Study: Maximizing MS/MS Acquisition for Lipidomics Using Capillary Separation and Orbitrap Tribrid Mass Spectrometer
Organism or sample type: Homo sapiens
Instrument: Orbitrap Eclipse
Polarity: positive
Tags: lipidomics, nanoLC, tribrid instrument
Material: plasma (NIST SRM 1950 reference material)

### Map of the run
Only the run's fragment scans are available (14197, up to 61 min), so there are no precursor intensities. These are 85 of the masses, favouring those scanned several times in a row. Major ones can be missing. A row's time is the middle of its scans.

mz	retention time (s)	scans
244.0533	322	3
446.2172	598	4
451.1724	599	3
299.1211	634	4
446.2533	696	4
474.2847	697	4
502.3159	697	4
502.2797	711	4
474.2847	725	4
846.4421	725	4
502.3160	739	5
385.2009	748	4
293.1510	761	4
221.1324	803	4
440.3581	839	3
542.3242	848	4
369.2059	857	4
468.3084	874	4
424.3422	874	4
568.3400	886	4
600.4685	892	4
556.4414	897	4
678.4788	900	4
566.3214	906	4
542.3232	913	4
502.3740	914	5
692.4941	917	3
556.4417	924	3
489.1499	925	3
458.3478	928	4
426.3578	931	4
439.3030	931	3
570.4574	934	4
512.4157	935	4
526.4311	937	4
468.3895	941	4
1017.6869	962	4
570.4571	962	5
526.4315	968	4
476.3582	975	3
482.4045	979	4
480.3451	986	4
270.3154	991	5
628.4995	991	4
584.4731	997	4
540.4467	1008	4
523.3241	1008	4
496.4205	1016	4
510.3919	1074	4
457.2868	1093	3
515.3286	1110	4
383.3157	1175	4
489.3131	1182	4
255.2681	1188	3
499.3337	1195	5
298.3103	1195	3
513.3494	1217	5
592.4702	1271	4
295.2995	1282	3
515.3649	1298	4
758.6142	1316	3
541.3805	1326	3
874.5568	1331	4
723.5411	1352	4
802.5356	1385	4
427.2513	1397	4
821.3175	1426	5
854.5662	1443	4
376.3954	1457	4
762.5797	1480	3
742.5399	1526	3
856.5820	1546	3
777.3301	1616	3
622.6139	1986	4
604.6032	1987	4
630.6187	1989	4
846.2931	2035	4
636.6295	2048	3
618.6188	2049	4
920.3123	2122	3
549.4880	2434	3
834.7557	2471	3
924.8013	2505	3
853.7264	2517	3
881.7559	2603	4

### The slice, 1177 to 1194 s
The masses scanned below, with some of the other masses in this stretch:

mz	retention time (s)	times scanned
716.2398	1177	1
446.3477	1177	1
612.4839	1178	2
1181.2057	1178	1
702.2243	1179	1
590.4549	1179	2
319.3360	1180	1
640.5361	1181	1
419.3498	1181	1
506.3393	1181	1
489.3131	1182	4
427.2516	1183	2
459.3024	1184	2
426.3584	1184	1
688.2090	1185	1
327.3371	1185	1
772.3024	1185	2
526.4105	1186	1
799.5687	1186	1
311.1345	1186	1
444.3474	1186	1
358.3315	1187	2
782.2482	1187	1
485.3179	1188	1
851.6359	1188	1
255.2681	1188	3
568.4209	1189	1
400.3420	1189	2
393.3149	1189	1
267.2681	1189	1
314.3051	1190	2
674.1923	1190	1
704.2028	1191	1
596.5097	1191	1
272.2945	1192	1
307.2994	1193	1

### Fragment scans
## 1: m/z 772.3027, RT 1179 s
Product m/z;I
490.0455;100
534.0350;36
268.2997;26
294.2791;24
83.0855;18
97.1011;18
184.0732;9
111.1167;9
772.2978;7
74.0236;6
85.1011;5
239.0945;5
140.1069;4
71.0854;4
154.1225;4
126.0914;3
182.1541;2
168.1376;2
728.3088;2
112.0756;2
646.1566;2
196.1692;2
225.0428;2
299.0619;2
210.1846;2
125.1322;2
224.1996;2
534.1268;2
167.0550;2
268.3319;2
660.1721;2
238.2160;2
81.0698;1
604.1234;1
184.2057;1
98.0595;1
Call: Small ions: 111.1167 C8H15+, 97.1011 C7H13+, 83.0855 C6H11+, 74.0236 C2H4NO2+. Formula: undetermined. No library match.

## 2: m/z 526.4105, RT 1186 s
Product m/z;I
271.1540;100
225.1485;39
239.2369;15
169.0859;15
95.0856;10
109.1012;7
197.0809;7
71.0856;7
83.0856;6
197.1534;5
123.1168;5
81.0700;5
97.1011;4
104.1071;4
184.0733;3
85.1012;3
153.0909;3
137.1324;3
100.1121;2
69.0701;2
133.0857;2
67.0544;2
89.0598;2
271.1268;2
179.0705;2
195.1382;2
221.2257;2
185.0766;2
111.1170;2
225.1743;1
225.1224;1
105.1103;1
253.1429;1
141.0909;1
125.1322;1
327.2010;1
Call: The ion is C30H56NO6+. Estimated probability 0.97.
Annotated peaks: 271.1540 = C14H23O5+; 239.2369 = C16H31O+; 225.1485 = C13H21O3+; 197.1534 = C12H21O2+; 197.0809 = C10H13O4+; 169.0859 = C9H13O3+; 123.1168 = C9H15+; 109.1012 = C8H13+; 95.0856 = C7H11+; 83.0856 = C6H11+; 81.0700 = C6H9+; 71.0856 = C5H11+

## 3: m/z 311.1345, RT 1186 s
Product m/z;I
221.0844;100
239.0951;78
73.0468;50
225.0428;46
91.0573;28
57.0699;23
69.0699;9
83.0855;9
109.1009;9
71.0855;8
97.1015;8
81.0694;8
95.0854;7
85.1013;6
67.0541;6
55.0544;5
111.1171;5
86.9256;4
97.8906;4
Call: Likely siloxane background ion. Estimated probability 0.95.

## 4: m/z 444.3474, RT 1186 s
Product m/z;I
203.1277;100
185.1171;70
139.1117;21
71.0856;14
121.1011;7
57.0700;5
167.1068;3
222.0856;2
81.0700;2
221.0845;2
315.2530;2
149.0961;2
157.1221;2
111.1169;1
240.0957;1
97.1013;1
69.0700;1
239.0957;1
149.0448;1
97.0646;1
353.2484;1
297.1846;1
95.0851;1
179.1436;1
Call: Small ions: 139.1117 C9H15O+, 121.1011 C9H13+, 71.0856 C5H11+, 57.0700 C4H9+. Formula: undetermined. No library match.

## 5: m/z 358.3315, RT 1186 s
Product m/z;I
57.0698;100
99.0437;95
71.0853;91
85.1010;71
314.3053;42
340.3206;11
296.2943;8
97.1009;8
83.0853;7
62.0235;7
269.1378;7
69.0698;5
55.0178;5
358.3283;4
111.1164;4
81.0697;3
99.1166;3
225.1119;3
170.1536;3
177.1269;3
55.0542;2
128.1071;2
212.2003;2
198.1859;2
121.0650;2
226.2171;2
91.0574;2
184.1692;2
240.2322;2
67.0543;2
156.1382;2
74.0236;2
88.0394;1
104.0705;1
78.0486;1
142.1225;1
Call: Ion C21H44NO3+, likely [M+H]+ of C21H43NO3; structure open. Estimated probability 0.90.
Annotated peaks: 358.3283 = precursor; 340.3206 = C21H42NO2+ (loss of H2O); 314.3053 = C19H40NO2+ (loss of C2H4O); 296.2943 = C19H38NO+ (loss of C2H6O2); 111.1164 = C8H15+; 99.0437 = C5H7O2+; 97.1009 = C7H13+; 85.1010 = C6H13+; 83.0853 = C6H11+; 71.0853 = C5H11+; 69.0698 = C5H9+; 62.0235 = CH4NO2+; 57.0698 = C4H9+; 55.0178 = C3H3O+

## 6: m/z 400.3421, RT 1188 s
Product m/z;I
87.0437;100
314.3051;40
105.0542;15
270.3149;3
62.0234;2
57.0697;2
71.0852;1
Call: The ion is C23H46NO4+. Estimated probability 0.99.
Annotated peaks: 314.3051 = C19H40NO2+ (loss of C4H6O2); 105.0542 = C4H9O3+; 87.0437 = C4H7O2+

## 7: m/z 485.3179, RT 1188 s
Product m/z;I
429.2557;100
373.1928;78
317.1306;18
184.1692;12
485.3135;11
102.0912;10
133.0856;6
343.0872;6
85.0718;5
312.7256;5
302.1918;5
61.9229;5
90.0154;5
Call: Best ion formula, uncertain: C30H46O3P+. Estimated probability 0.64. Class: Benzene and substituted derivatives.
Annotated peaks: 485.3135 = precursor; 429.2557 = C26H38O3P+ (loss of C4H8); 373.1928 = C22H30O3P+ (loss of C8H16)

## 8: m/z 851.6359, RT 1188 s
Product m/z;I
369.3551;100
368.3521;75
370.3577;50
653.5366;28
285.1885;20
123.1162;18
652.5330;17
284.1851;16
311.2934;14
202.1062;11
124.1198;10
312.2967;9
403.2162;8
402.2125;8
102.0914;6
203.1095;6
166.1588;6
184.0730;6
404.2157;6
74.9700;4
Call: Small ions: 166.1588 C11H20N+, 123.1162 C9H15+, 102.0914 C5H12NO+. Formula: undetermined. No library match.

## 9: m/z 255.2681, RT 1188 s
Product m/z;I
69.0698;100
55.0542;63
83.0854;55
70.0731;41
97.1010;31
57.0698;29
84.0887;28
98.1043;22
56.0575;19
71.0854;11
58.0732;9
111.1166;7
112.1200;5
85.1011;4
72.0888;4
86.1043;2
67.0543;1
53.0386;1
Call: Best ion formula, uncertain: C17H35O+. Estimated probability 0.77.
Annotated peaks: 111.1166 = C8H15+ (loss of C9H20O); 97.1010 = C7H13+ (loss of C10H22O); 85.1011 = C6H13+ (loss of C11H22O); 83.0854 = C6H11+ (loss of C11H24O); 71.0854 = C5H11+ (loss of C12H24O); 69.0698 = C5H9+ (loss of C12H26O); 57.0698 = C4H9+ (loss of C13H26O); 55.0542 = C4H7+

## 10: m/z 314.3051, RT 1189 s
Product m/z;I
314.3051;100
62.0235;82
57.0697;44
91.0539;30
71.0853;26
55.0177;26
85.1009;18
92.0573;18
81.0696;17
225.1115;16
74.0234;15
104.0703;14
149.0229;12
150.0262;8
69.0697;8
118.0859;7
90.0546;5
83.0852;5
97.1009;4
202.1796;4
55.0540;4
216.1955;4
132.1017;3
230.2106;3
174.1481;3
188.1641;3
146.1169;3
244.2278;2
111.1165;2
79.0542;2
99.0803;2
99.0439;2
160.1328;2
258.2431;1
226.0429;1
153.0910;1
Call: Ion C19H40NO2+, likely [M+H]+ of C19H39NO2; structure open. Estimated probability 0.85.
Annotated peaks: 314.3051 = precursor; 230.2106 = C13H28NO2+ (loss of C6H12); 216.1955 = C12H26NO2+ (loss of C7H14); 202.1796 = C11H24NO2+ (loss of C8H16); 132.1017 = C6H14NO2+ (loss of C13H26); 118.0859 = C5H12NO2+ (loss of C14H28); 104.0703 = C4H10NO2+; 97.1009 = C7H13+; 91.0539 = C7H7+; 90.0546 = C3H8NO2+; 85.1009 = C6H13+; 83.0852 = C6H11+; 81.0696 = C6H9+; 74.0234 = C2H4NO2+; 71.0853 = C5H11+; 69.0697 = C5H9+; 62.0235 = CH4NO2+; 57.0697 = C4H9+; 55.0540 = C4H7+; 55.0177 = C3H3O+

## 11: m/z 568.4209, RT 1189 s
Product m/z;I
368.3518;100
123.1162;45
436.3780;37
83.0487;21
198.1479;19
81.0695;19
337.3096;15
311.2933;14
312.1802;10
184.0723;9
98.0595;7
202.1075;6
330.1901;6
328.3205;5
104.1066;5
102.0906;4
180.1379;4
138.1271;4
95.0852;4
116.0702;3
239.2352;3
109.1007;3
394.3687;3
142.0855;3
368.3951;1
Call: Neutral losses: C5H8O4 to 436.3780. Formula candidates: C32H58NO7+ 0.89. Assuming C32H58NO7+: assigned product ions: 436.3780 C27H50NO3+, 368.3518 C23H46NO2+, 337.3096 C22H41O2+, 330.1901 C16H28NO6+, 328.3205 C20H42NO2+, 312.1802 C16H26NO5+, 311.2933 C20H39O2+, 202.1075 C9H16NO4+, 198.1479 C11H20NO2+, 180.1379 C11H18NO+, 123.1162 C9H15+, 83.0487 C5H7O+, 81.0695 C6H9+. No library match.

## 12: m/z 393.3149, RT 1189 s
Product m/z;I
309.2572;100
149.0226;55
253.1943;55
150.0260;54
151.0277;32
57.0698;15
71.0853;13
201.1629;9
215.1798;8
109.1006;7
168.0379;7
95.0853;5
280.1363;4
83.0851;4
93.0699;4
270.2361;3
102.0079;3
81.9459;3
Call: Small ions: 109.1006 C8H13+, 71.0853 C5H11+, 57.0698 C4H9+. Formula: undetermined. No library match.

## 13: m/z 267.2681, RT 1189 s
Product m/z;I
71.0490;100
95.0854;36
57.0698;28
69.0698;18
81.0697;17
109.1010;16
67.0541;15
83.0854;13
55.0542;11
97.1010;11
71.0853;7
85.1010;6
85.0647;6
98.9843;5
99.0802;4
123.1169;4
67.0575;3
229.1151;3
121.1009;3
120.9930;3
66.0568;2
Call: Ion C18H35O+, likely [M+H]+ of C18H34O; structure open. Estimated probability 0.83.
Annotated peaks: 109.1010 = C8H13+ (loss of C10H22O); 99.0802 = C6H11O+ (loss of C12H24); 97.1010 = C7H13+ (loss of C11H22O); 95.0854 = C7H11+ (loss of C11H24O); 85.1010 = C6H13+ (loss of C12H22O); 85.0647 = C5H9O+ (loss of C13H26); 83.0854 = C6H11+ (loss of C12H24O); 81.0697 = C6H9+ (loss of C12H26O); 71.0853 = C5H11+ (loss of C13H24O); 71.0490 = C4H7O+ (loss of C14H28); 69.0698 = C5H9+ (loss of C13H26O); 67.0541 = C5H7+; 57.0698 = C4H9+; 55.0542 = C4H7+

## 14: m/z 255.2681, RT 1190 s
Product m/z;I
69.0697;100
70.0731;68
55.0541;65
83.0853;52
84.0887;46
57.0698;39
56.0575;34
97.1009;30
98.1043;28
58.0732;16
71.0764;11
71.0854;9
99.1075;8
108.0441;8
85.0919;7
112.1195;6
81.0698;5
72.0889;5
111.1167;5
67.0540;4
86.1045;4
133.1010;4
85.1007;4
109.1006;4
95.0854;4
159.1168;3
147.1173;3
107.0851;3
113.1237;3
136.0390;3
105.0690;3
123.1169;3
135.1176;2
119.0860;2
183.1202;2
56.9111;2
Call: Best ion formula, uncertain: C17H35O+. Estimated probability 0.77.
Annotated peaks: 111.1167 = C8H15+ (loss of C9H20O); 97.1009 = C7H13+ (loss of C10H22O); 83.0853 = C6H11+ (loss of C11H24O); 81.0698 = C6H9+; 71.0854 = C5H11+ (loss of C12H24O); 69.0697 = C5H9+ (loss of C12H26O); 67.0540 = C5H7+; 57.0698 = C4H9+ (loss of C13H26O); 55.0541 = C4H7+

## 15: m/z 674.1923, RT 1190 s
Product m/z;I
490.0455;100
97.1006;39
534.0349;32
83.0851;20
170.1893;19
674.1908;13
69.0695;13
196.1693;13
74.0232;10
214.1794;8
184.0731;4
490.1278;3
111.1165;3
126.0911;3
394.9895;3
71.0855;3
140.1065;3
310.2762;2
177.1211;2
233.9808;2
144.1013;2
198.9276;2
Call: Small ions: 170.1893 C11H24N+, 97.1006 C7H13+, 83.0851 C6H11+, 74.0232 C2H4NO2+, 69.0695 C5H9+. Formula: undetermined. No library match.

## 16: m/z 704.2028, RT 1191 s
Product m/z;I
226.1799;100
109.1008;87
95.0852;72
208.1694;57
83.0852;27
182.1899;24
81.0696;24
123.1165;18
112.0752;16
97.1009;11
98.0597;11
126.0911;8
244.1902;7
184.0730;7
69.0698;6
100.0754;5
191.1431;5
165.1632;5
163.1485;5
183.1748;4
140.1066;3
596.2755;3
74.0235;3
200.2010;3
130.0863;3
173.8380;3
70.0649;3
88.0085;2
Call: Formula candidates: C29H38NO19+ 0.87. Assuming C29H38NO19+: assigned ions: 244.1902 C13H26NO3+, 226.1799 C13H24NO2+, 208.1694 C13H22NO+, 191.1431 C13H19O+, 182.1899 C12H24N+, 165.1632 C12H21+, 163.1485 C12H19+, 123.1165 C9H15+, 109.1008 C8H13+, 97.1009 C7H13+, 95.0852 C7H11+, 83.0852 C6H11+, 81.0696 C6H9+, 69.0698 C5H9+. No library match.

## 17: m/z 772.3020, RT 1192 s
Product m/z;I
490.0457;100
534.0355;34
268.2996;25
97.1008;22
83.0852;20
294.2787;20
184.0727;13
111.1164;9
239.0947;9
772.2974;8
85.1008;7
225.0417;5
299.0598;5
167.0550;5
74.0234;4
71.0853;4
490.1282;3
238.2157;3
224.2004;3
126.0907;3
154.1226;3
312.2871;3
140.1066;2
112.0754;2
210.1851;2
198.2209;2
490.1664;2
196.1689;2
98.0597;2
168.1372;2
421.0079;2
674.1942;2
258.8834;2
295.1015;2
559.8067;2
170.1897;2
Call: Small ions: 111.1164 C8H15+, 97.1008 C7H13+, 85.1008 C6H13+, 83.0852 C6H11+. Formula: undetermined. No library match.

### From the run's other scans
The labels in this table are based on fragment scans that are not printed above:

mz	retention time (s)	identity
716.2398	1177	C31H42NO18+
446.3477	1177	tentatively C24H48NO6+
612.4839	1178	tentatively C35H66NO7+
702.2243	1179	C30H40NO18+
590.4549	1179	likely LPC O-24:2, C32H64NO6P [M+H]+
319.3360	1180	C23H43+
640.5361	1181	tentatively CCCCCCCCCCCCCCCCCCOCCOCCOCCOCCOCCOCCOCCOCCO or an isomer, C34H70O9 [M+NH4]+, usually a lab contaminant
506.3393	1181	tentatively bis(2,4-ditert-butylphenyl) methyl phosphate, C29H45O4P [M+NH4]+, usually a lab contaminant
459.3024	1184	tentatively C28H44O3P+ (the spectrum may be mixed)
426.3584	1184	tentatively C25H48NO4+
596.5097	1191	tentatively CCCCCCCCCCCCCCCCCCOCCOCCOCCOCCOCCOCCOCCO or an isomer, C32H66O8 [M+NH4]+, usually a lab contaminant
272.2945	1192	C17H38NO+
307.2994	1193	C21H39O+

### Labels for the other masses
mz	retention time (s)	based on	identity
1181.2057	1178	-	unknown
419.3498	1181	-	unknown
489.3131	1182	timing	probably [M+H]+ of the molecule that gives 506.3393 (tentatively bis(2,4-ditert-butylphenyl) methyl phosphate), usually a lab contaminant
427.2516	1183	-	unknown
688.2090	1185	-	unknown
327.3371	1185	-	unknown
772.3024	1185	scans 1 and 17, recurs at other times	unknown (perhaps background, or a peak's tail)
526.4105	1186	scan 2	C30H56NO6+
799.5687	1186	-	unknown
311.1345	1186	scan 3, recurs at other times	probably a siloxane background ion (perhaps background, or a peak's tail)
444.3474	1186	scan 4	unknown
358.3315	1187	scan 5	probably C21H43NO3 [M+H]+
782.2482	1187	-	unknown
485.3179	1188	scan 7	tentatively C30H46O3P+
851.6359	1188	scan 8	unknown
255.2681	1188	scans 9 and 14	tentatively C17H35O+
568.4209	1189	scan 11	unknown
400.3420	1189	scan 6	C23H46NO4+
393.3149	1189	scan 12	unknown
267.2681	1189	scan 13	probably C18H34O [M+H]+
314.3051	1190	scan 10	probably C19H39NO2 [M+H]+
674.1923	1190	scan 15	unknown
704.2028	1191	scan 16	unknown

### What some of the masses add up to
- At 1181 s, 2 masses probably come from one molecule, tentatively bis(2,4-ditert-butylphenyl) methyl phosphate (C29H45O4P), usually a lab contaminant: 506.3393 [M+NH4]+ and 489.3131 [M+H]+.